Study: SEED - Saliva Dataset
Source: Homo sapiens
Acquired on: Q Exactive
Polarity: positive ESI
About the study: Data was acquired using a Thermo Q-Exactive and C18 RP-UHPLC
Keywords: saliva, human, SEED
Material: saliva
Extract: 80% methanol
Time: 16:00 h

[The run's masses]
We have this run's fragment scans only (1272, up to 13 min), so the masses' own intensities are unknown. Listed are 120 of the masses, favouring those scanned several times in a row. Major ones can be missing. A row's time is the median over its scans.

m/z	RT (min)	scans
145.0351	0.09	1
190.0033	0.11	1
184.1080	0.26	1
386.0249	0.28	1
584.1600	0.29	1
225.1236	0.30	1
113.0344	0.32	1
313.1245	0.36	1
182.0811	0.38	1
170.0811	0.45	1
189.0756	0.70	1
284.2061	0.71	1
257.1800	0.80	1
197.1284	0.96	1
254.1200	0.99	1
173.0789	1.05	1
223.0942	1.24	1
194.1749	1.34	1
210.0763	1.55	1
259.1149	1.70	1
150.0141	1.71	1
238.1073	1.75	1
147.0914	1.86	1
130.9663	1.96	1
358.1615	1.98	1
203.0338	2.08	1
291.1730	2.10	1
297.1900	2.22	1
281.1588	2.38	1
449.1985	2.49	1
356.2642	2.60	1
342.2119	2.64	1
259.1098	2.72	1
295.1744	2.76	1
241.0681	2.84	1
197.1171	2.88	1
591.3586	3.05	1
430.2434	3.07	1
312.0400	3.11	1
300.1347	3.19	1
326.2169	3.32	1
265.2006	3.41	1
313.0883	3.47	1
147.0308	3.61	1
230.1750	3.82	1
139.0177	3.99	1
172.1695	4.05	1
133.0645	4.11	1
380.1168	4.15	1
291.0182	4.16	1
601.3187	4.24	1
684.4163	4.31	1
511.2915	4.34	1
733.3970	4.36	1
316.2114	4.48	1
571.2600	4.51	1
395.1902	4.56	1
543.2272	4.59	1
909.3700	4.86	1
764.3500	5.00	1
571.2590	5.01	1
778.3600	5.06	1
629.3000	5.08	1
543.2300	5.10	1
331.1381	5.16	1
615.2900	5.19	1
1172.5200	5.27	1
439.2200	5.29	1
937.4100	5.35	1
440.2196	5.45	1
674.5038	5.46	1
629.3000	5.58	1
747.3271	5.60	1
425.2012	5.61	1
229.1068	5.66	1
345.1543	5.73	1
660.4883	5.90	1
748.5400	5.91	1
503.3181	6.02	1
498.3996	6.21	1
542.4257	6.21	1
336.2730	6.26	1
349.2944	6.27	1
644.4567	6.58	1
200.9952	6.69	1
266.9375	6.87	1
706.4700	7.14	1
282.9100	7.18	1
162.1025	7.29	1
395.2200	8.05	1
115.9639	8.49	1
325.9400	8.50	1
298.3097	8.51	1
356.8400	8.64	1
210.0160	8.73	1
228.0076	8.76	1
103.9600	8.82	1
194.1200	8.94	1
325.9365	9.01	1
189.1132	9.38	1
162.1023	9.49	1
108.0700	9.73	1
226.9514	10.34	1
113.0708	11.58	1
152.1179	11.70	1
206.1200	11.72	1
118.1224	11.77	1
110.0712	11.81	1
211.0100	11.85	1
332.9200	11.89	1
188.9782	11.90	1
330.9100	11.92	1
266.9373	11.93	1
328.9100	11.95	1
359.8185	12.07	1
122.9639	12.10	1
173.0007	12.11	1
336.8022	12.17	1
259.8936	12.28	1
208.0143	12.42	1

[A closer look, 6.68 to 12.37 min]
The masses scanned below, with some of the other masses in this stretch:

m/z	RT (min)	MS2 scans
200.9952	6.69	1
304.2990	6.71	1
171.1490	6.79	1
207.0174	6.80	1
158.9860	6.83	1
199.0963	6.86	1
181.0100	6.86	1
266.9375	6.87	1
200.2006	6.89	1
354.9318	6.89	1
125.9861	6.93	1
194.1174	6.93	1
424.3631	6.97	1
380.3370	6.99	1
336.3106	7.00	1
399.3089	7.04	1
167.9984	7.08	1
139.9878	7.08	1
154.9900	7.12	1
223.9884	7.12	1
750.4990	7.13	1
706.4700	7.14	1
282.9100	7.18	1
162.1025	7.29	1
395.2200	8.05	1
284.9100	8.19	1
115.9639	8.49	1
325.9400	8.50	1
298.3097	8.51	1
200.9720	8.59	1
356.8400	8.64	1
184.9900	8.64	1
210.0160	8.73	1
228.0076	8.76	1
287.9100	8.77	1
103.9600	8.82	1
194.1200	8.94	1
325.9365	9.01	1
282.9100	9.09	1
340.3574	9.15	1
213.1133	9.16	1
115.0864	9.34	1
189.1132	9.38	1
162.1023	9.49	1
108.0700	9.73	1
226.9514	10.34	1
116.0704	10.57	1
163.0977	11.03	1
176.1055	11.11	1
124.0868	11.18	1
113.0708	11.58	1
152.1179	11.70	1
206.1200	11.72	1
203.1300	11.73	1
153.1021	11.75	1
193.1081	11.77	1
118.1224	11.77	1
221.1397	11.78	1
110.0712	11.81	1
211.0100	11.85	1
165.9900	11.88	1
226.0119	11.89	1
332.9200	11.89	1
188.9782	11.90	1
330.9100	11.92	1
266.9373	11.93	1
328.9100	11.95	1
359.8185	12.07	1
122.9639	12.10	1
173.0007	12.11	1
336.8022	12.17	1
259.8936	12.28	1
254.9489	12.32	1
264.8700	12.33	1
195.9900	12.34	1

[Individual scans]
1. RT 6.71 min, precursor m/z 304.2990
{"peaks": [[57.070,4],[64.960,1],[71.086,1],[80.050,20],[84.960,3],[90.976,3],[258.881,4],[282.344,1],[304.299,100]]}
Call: [M]+ of C21H38N: Cetylpyridinium, CCCCCCCCCCCCCCCC[n+]1ccccc1, or an isomer much like it. Confidence 0.96. Class: Pyridines and derivatives.

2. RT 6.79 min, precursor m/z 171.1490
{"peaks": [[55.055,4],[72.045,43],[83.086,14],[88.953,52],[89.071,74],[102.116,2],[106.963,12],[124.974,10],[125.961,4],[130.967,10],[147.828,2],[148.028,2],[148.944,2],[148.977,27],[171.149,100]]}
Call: Ion C9H19N2O+, likely [M+H]+ of C9H18N2O; structure open. Confidence 0.86.
Candidates for C9H18N2O [M+H]+, with the chance of each: 3-Cyclohexyl-1,1-dimethylurea, CN(C)C(=O)NC1CCCCC1, p=31%; 1-Cyclohexyl-3-ethylurea, CCNC(=O)NC1CCCCC1, p=4%; not listed, p=65%

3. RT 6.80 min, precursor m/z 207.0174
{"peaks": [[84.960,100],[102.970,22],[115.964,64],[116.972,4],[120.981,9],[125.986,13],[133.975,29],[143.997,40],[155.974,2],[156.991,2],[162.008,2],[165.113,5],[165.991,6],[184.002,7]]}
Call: Reads as inorganic or metal-containing ion. Confidence 0.80.

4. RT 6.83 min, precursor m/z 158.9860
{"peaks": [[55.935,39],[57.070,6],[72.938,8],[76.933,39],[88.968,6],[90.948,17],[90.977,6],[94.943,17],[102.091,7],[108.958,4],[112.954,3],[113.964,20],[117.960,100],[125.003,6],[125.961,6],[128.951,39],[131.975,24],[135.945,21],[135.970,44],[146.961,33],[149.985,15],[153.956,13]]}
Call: Reads as inorganic or metal-containing ion. Confidence 0.80.

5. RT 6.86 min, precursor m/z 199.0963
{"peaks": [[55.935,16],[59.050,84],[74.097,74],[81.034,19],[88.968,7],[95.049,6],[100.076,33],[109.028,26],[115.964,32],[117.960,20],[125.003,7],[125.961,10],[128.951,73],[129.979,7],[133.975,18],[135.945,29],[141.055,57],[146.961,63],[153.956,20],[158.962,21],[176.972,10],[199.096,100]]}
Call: Composition C10H15O4+; not identified further. This scan alone may not settle the call. Much of the strong signal is not assigned to this ion.

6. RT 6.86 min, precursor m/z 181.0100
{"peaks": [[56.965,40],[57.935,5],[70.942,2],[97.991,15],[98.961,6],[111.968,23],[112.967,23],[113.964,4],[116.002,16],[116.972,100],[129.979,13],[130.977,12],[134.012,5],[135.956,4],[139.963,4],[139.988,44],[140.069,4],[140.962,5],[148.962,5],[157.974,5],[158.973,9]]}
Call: Reads as inorganic or metal-containing ion. Confidence 0.80.

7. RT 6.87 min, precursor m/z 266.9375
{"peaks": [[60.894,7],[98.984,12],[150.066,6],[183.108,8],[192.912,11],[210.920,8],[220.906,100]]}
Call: Reads as inorganic or metal-containing ion. Confidence 0.80.

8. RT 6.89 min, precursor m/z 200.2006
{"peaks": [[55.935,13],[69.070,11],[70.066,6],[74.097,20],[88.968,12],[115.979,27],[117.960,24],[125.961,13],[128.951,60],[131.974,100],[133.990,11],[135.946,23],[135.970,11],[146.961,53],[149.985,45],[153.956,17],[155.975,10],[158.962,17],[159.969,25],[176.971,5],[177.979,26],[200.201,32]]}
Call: Best ion formula, uncertain: C12H26NO+. This spectrum alone may not be enough to confirm it. Much of the strong signal is not assigned to this ion.

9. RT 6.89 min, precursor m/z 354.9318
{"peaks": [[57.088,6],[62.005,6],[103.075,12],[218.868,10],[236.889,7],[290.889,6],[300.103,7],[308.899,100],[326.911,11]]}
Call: Reads as inorganic or metal-containing ion. Confidence 0.80.

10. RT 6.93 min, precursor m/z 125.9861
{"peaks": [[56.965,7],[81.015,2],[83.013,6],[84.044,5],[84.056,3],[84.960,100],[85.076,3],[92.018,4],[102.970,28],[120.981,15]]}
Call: Reads as calcium adduct ion (CaC3H4NO2+). Confidence 0.65.

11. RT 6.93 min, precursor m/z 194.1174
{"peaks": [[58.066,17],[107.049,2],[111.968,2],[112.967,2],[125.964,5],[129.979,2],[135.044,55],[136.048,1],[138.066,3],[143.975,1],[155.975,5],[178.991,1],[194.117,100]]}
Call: Composition C11H16NO2+; not identified further. This scan alone may not settle the call. Confidence 0.95.

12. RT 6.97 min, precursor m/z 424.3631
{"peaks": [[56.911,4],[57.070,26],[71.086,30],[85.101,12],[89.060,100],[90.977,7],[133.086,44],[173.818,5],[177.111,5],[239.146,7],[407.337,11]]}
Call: Tentatively Laureth-5, CCCCCCCCCCCCOCCOCCOCCOCCOCCO or a related isomer (C22H46O6, [M+NH4]+). Confidence 0.68. Class: Organooxygen compounds.

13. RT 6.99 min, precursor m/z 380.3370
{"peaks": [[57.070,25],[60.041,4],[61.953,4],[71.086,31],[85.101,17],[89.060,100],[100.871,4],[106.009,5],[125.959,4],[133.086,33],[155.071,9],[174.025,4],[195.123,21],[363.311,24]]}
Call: Likely 3,6,9,12-Tetraoxatetracosan-1-ol, CCCCCCCCCCCCOCCOCCOCCOCCO or a close isomer (C20H42O5, [M+NH4]+). Confidence 0.78. Class: Organooxygen compounds.

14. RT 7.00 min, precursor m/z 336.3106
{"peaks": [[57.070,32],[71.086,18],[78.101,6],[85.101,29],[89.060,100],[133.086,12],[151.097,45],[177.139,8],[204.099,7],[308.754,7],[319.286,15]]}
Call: Likely Triethylene Glycol Monododecyl Ether, CCCCCCCCCCCCOCCOCCOCCO or a close isomer (C18H38O4, [M+NH4]+). Confidence 0.78. Class: Organooxygen compounds.

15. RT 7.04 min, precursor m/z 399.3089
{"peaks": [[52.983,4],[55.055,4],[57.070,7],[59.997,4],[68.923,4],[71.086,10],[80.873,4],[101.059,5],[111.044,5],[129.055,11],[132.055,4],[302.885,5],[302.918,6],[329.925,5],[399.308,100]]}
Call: Best ion formula, uncertain: C23H43O5+. Confidence 0.61.
Candidates for C23H42O5 [M+H]+, with the chance of each: [4-octoxy-4-oxo-2-(2-oxoethyl)butyl] nonanoate, CCCCCCCCOC(=O)CC(CC=O)COC(=O)CCCCCCCC, p=11%; not listed, p=89%

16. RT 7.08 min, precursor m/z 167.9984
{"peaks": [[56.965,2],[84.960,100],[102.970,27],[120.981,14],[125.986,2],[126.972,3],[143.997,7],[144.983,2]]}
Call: Reads as inorganic or metal-containing ion. Confidence 0.80.

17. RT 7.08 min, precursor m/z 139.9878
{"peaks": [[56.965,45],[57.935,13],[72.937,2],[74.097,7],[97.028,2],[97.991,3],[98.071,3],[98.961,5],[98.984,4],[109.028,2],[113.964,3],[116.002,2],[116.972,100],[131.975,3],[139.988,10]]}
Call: Reads as inorganic or metal-containing ion. Confidence 0.80.

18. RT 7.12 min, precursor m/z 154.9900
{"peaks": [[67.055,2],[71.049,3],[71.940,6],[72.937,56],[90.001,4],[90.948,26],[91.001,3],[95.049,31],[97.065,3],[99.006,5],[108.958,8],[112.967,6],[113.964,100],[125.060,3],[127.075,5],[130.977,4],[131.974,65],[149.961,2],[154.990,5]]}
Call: Reads as inorganic or metal-containing ion. Confidence 0.80.

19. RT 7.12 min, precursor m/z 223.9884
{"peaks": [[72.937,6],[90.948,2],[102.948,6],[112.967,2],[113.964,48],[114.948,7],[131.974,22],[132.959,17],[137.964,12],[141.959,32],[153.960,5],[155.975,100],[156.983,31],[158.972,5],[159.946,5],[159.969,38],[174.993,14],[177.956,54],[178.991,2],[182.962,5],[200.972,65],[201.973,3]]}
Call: Reads as inorganic or metal-containing ion. Confidence 0.80.

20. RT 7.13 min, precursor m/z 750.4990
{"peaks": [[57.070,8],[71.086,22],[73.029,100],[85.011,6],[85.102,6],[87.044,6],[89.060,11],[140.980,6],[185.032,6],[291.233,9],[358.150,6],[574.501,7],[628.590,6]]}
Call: Ion C38H72NO13+, likely [M+NH4]+ of C38H68O13; structure open. Confidence 0.83. Class: Phenol ethers.
Candidates for C38H68O13 [M+NH4]+, with the chance of each: CCCCCCCCCc1ccc(OCCOCCOCCOCCOCCOCCOCCOCCOCCOCCOCCC(=O)O)cc1, p=13%; CCCCCCCCCc1ccc(OCCOCCOCCOCCOCCOCCOCCOCCOCCOCCOCC(=O)OC)cc1, p=10%; CCCCCCCCCc1ccc(OCCOCCOCCOCCOCCOCCOCCOCCOCCOCCOCCOC=O)cc1 (in silico), p=10%; not listed, p=67%

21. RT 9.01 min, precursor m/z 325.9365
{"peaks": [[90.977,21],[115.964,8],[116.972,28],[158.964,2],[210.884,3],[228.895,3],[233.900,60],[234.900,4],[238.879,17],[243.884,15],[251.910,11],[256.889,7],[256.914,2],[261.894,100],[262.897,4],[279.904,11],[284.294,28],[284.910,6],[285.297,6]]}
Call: Reads as inorganic or metal-containing ion. Confidence 0.80.

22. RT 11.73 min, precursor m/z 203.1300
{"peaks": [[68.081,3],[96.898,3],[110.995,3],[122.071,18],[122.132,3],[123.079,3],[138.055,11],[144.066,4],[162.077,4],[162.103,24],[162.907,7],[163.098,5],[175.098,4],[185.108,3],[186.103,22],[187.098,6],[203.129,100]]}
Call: Composition C11H15N4+; not identified further. Confidence 0.93.

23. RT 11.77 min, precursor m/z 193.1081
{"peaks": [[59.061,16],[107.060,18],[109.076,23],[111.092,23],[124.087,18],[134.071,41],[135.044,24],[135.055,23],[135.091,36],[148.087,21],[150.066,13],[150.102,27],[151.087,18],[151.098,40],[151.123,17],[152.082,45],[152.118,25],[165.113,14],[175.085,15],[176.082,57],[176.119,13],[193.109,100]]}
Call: Best ion formula, uncertain: C9H13N4O+. Confidence 0.82.

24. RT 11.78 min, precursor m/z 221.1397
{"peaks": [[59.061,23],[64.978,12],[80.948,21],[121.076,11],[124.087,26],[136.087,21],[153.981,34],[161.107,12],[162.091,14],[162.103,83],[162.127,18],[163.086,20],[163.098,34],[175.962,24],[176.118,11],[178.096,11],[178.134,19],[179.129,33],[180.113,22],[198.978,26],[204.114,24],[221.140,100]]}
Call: Composition C11H17N4O+; not identified further. This ion alone may not settle the call. Confidence 0.95.

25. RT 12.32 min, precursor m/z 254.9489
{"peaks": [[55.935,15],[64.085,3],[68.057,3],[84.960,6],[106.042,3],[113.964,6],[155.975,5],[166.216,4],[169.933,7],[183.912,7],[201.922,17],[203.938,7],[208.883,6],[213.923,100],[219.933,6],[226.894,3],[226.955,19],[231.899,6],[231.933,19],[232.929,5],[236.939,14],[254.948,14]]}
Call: Reads as iron adduct ion (FeC4H9NO6S+). Confidence 0.80.

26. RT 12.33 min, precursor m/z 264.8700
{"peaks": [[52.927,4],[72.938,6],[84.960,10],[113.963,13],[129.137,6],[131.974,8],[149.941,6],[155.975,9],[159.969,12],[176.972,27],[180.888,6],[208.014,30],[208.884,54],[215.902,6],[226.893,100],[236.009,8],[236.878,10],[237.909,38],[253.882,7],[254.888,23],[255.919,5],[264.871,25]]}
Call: Reads as inorganic or metal-containing ion. Confidence 0.80.

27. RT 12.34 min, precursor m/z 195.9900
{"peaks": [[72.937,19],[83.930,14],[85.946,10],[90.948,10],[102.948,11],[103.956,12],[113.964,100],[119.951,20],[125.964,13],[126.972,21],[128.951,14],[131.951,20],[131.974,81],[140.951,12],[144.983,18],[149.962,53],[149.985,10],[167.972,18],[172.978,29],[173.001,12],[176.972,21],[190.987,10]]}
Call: Reads as inorganic or metal-containing ion. Confidence 0.80.

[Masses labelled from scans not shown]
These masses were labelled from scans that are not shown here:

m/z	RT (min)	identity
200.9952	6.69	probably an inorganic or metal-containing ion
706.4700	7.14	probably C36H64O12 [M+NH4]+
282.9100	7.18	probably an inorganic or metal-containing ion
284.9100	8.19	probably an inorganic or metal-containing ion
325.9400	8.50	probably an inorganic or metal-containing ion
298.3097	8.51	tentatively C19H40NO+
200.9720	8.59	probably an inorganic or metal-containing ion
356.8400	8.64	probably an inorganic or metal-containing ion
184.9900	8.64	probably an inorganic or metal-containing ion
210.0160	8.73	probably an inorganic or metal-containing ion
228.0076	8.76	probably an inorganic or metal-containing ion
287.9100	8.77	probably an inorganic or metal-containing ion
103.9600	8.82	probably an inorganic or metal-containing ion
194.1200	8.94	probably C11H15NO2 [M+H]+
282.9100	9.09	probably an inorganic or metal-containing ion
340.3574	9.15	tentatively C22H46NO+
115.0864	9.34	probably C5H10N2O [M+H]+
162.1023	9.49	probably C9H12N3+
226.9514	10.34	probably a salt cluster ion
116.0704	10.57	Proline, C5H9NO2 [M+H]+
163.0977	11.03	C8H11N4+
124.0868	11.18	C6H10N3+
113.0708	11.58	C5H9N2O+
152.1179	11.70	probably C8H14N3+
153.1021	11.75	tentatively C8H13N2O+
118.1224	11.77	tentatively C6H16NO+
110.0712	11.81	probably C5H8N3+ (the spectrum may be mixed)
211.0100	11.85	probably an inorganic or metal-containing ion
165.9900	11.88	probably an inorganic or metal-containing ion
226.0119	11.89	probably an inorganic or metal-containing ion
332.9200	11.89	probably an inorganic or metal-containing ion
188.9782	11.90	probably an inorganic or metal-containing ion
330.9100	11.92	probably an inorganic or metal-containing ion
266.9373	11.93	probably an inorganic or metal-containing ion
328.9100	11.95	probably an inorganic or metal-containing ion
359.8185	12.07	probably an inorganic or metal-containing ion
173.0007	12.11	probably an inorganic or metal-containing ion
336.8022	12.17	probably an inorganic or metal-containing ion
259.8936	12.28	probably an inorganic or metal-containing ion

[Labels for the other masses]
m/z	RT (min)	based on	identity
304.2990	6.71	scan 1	Cetylpyridinium or an isomer, C21H38N [M]+, usually a lab contaminant
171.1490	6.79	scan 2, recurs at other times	probably C9H18N2O [M+H]+ (perhaps background, or a peak's tail)
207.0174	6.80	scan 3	probably an inorganic or metal-containing ion
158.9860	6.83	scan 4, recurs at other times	probably an inorganic or metal-containing ion (perhaps background, or a peak's tail)
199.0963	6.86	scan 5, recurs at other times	probably C10H15O4+ (the spectrum may be mixed) (perhaps background, or a peak's tail)
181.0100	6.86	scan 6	probably an inorganic or metal-containing ion
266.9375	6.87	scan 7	probably an inorganic or metal-containing ion
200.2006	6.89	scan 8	tentatively C12H26NO+ (the spectrum may be mixed)
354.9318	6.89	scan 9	probably an inorganic or metal-containing ion
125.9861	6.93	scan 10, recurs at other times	probably a calcium adduct ion (perhaps background, or a peak's tail)
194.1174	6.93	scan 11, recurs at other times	probably C11H16NO2+ (perhaps background, or a peak's tail)
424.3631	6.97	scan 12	tentatively Laureth-5 or an isomer, C22H46O6 [M+NH4]+, usually a lab contaminant
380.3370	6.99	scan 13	likely 3,6,9,12-Tetraoxatetracosan-1-ol or an isomer, C20H42O5 [M+NH4]+, usually a lab contaminant
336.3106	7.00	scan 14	likely Triethylene Glycol Monododecyl Ether or an isomer, C18H38O4 [M+NH4]+, usually a lab contaminant
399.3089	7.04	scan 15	tentatively C23H43O5+
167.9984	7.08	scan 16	probably an inorganic or metal-containing ion
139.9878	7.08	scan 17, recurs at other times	probably an inorganic or metal-containing ion (perhaps background, or a peak's tail)
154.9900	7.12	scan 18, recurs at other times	probably an inorganic or metal-containing ion (perhaps background, or a peak's tail)
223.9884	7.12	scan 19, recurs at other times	probably an inorganic or metal-containing ion (perhaps background, or a peak's tail)
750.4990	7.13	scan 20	probably C38H68O13 [M+NH4]+
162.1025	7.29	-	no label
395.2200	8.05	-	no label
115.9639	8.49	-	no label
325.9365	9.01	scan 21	probably an inorganic or metal-containing ion
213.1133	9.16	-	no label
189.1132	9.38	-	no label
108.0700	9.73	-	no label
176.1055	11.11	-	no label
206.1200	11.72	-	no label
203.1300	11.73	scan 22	C11H15N4+
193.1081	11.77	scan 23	tentatively C9H13N4O+
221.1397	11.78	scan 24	probably C11H17N4O+
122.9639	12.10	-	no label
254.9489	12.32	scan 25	probably an iron adduct ion
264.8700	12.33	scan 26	probably an inorganic or metal-containing ion
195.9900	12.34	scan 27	probably an inorganic or metal-containing ion